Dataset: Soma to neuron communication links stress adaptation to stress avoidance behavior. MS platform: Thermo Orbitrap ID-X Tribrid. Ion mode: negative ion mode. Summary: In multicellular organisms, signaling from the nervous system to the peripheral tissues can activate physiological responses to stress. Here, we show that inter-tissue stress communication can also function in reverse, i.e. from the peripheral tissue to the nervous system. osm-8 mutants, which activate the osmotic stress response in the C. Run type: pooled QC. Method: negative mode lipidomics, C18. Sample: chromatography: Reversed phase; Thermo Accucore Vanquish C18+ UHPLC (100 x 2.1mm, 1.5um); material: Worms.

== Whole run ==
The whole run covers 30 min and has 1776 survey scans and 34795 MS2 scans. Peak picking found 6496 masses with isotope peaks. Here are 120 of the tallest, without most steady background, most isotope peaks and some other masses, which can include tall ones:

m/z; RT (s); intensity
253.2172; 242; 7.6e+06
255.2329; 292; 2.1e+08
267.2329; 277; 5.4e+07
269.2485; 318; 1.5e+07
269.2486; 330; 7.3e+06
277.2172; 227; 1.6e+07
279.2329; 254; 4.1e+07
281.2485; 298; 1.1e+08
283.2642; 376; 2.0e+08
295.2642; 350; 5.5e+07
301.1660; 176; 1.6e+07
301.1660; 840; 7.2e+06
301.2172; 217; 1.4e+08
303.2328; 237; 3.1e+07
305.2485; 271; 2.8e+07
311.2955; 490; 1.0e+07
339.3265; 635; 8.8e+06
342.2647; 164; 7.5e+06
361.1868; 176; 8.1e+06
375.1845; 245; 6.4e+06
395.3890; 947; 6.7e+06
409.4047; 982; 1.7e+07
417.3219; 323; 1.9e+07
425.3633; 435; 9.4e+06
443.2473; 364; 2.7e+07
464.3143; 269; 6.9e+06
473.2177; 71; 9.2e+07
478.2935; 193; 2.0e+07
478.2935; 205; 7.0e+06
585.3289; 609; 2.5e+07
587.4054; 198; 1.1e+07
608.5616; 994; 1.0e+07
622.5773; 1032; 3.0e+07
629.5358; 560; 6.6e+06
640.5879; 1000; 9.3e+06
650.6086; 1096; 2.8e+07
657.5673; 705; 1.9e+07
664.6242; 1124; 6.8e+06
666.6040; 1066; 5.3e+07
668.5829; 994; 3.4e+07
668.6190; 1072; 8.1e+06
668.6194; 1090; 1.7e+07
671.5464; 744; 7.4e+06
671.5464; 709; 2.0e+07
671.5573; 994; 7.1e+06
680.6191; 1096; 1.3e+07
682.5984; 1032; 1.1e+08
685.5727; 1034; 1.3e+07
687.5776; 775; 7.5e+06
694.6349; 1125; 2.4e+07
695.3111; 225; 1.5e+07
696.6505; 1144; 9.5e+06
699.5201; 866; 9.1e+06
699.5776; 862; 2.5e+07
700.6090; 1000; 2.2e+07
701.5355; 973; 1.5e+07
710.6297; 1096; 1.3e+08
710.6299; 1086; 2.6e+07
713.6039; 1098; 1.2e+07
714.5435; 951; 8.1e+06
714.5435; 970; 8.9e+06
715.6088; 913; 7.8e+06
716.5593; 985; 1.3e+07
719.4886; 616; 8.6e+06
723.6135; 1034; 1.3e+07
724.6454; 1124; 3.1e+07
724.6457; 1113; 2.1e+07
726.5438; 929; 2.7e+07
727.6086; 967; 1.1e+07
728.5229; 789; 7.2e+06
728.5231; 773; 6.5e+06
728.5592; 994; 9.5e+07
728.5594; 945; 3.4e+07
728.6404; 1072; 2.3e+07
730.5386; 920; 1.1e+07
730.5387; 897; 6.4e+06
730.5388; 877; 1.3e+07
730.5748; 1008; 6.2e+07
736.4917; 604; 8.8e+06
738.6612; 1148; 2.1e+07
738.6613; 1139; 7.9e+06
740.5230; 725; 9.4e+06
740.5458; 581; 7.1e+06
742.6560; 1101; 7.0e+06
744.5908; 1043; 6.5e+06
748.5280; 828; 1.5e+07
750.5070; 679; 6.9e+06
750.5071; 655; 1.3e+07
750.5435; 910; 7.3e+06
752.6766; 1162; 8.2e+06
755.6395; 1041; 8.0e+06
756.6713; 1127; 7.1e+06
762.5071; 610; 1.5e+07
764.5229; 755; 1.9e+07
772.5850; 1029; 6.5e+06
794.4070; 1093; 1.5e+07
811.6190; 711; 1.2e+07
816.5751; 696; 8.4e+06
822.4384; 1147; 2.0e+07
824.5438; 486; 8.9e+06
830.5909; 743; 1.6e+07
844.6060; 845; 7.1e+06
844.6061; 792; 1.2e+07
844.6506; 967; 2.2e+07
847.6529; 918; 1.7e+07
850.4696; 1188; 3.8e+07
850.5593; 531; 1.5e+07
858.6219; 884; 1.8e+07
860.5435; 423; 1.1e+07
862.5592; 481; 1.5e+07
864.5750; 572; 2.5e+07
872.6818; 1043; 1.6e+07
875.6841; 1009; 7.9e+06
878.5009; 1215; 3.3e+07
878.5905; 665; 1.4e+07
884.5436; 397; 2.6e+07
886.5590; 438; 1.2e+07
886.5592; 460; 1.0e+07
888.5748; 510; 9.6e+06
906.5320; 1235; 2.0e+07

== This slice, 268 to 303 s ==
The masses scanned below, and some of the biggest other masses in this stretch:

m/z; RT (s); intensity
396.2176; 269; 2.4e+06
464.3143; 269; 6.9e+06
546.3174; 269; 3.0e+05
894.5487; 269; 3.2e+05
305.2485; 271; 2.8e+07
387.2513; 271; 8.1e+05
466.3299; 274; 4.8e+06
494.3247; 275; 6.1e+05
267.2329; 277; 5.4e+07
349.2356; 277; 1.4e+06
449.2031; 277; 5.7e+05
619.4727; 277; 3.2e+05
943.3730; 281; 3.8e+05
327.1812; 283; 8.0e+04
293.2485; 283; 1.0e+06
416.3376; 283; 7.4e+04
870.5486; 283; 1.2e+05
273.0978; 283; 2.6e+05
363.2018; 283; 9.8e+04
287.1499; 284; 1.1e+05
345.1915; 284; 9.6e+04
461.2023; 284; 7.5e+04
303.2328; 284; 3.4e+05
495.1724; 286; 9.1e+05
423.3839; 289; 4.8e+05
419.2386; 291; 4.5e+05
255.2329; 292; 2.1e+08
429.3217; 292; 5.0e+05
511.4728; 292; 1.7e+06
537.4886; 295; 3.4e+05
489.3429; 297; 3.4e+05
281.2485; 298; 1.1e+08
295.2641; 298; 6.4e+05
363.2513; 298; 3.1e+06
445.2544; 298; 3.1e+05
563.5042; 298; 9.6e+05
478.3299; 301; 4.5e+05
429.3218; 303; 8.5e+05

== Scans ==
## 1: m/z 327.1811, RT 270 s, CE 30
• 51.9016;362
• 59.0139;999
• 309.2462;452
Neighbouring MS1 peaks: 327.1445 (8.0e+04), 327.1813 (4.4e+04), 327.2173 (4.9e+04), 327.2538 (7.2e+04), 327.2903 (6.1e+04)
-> Ion formula probably C17H27O6-. The spectrum may be mixed.
Peak assignments:
  59.0139 = C2H3O2-

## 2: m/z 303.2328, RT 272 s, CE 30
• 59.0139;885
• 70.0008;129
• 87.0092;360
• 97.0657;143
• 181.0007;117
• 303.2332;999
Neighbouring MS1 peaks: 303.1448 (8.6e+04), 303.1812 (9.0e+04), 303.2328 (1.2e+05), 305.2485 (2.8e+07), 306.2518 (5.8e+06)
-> C20H31O2-; most likely C20H32O2 as [M-H]-. No structure assigned. The spectrum may be mixed.
Peak assignments:
  59.0139 = C2H3O2-
  97.0657 = C6H9O-
  303.2332 = precursor

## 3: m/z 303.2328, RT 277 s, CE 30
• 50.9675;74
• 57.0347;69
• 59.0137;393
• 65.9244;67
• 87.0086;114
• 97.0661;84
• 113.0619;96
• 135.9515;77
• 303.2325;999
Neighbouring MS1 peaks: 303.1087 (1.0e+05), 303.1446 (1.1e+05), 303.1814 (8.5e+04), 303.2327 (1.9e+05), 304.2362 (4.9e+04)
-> C20H31O2-; most likely C20H32O2 as [M-H]-. No structure assigned. The spectrum may be mixed.
Peak assignments:
  57.0347 = C3H5O-
  59.0137 = C2H3O2-
  97.0661 = C6H9O-
  303.2325 = precursor

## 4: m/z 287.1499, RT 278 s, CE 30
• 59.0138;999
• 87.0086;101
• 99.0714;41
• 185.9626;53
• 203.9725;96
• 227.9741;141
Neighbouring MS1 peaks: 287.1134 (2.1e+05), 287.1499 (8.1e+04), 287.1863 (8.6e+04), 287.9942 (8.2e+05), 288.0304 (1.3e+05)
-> Ion formula probably C14H23O6-. The spectrum may be mixed.
Peak assignments:
  59.0138 = C2H3O2-
  87.0086 = C3H3O3-

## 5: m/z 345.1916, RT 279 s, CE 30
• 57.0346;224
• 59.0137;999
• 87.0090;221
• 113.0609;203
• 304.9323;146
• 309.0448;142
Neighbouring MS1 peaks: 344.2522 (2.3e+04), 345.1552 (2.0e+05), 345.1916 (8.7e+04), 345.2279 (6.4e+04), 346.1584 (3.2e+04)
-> Composition C17H29O7-; not identified further.
Peak assignments:
  57.0346 = C3H5O-
  59.0137 = C2H3O2-
  87.0090 = C3H3O3-
  113.0609 = C6H9O2-

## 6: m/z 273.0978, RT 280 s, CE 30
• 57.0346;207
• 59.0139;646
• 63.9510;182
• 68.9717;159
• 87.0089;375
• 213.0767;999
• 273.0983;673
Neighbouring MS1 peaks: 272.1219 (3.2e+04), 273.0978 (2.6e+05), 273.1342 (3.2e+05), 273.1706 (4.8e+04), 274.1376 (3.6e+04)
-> Composition C12H17O7-; not identified further.
Peak assignments:
  57.0346 = C3H5O-
  59.0139 = C2H3O2-
  87.0089 = C3H3O3-
  213.0767 = C10H13O5- (loss of C2H4O2)
  273.0983 = precursor

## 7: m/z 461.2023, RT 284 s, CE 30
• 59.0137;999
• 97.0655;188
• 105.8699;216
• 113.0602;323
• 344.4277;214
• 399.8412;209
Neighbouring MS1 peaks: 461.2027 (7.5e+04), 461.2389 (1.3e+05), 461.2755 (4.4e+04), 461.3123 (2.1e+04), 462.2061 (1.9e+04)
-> Composition C21H33O11-; not identified further.
Peak assignments:
  59.0137 = C2H3O2-
  97.0655 = C6H9O-
  113.0602 = C6H9O2-

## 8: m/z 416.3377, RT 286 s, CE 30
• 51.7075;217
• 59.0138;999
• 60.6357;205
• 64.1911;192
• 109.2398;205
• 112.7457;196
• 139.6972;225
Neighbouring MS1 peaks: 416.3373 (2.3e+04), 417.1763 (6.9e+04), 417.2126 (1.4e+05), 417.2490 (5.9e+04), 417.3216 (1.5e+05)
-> Ion formula probably C23H46NO5-. A better scan would help confirm this. Some main peaks are unassigned, so the spectrum may be mixed. The spectrum may be mixed.

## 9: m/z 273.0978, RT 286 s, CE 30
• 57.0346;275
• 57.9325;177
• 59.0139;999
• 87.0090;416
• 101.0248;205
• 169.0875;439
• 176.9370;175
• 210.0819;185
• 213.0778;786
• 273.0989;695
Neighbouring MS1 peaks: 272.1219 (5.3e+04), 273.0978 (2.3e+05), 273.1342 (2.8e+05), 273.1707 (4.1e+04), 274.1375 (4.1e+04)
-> Composition C12H17O7-; not identified further.
Peak assignments:
  57.0346 = C3H5O-
  59.0139 = C2H3O2-
  87.0090 = C3H3O3-
  101.0248 = C4H5O3-
  169.0875 = C9H13O3-
  213.0778 = C10H13O5- (loss of C2H4O2)
  273.0989 = precursor

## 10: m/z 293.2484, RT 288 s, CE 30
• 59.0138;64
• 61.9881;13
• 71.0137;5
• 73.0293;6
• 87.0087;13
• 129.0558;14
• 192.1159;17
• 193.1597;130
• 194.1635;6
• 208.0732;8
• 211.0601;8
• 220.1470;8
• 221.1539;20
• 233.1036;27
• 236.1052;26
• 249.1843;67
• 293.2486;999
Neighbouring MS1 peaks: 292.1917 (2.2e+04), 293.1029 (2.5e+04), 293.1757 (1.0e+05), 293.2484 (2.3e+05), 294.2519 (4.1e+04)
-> Ion formula probably C19H33O2-.
Peak assignments:
  59.0138 = C2H3O2-
  73.0293 = C3H5O2-
  193.1597 = C13H21O-
  221.1539 = C14H21O2- (loss of C5H12)
  293.2486 = precursor

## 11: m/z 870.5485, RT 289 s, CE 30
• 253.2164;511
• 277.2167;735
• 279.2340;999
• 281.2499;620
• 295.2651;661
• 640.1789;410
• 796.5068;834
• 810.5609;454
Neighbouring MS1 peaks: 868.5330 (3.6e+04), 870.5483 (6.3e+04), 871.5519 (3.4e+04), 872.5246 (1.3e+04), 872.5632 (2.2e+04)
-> Ion formula probably C46H81NO12P-. A better scan would help confirm this.
Peak assignments:
  253.2164 = C16H29O2-
  277.2167 = C18H29O2-
  295.2651 = C19H35O2-

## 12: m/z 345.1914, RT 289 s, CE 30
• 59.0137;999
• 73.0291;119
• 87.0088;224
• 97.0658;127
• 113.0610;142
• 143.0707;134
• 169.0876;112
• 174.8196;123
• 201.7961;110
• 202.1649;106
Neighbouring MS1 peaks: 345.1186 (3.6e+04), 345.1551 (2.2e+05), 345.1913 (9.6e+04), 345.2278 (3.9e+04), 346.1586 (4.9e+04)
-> Composition C17H29O7-; not identified further.
Peak assignments:
  59.0137 = C2H3O2-
  73.0291 = C3H5O2-
  87.0088 = C3H3O3-
  97.0658 = C6H9O-
  113.0610 = C6H9O2-
  143.0707 = C7H11O3-
  169.0876 = C9H13O3-

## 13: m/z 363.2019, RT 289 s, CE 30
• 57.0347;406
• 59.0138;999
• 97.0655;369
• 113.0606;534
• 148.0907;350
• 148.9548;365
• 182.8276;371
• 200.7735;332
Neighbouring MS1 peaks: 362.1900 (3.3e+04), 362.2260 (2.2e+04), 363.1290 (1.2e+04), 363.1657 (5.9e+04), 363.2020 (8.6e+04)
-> Composition C17H31O8-; not identified further.
Peak assignments:
  57.0347 = C3H5O-
  59.0138 = C2H3O2-
  97.0655 = C6H9O-
  113.0606 = C6H9O2-

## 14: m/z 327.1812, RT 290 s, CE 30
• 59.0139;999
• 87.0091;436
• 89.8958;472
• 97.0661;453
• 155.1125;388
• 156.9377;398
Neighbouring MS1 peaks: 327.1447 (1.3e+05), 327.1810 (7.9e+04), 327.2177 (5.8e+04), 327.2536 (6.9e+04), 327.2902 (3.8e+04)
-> Ion formula probably C17H27O6-. The spectrum may be mixed.
Peak assignments:
  59.0139 = C2H3O2-
  87.0091 = C3H3O3-
  97.0661 = C6H9O-

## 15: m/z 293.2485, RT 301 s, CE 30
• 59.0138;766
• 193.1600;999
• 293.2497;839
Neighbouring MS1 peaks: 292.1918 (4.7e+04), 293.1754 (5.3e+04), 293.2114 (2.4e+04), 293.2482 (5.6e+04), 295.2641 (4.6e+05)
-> Ion formula probably C19H33O2-. May be an in-source fragment. The spectrum may be mixed.
Peak assignments:
  59.0138 = C2H3O2-
  193.1600 = C13H21O-
  293.2497 = precursor

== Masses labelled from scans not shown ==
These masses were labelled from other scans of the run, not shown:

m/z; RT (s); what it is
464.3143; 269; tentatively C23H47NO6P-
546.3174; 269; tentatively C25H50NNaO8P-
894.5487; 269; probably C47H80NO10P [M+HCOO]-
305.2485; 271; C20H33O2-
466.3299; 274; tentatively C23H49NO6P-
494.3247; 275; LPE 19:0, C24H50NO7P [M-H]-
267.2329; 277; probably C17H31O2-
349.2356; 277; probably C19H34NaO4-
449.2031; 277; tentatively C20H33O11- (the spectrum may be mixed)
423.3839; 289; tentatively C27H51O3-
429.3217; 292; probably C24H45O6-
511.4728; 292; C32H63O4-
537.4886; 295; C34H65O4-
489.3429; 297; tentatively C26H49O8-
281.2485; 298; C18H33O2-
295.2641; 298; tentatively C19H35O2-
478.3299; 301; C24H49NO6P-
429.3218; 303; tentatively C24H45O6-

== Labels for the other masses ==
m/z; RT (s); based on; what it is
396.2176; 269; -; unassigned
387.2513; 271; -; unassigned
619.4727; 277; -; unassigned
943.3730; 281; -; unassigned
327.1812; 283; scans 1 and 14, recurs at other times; tentatively C17H27O6- (the spectrum may be mixed) (perhaps background, or a peak's tail)
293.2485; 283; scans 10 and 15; tentatively C19H33O2-
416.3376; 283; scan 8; tentatively C23H46NO5- (the spectrum may be mixed)
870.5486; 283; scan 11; tentatively C46H81NO12P-
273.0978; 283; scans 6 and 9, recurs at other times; C12H17O7- (perhaps background, or a peak's tail)
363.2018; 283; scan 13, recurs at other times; C17H31O8- (perhaps background, or a peak's tail)
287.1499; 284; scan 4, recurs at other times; tentatively C14H23O6- (the spectrum may be mixed) (perhaps background, or a peak's tail)
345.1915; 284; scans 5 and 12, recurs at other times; C17H29O7- (perhaps background, or a peak's tail)
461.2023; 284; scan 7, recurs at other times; C21H33O11- (perhaps background, or a peak's tail)
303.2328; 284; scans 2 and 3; probably C20H32O2 [M-H]- (the spectrum may be mixed)
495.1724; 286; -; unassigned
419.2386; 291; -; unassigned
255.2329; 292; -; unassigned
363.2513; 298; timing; probably [M-H+CH3COONa]- of the molecule that gives 281.2485 (C18H34O2)
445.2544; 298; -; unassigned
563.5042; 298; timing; probably [2M-H]- of the molecule that gives 281.2485 (C18H34O2)

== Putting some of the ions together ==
- At 298 s, 3 masses probably come from one molecule, C18H34O2: 281.2485 [M-H]-, 363.2513 [M-H+CH3COONa]- and 563.5042 [2M-H]-.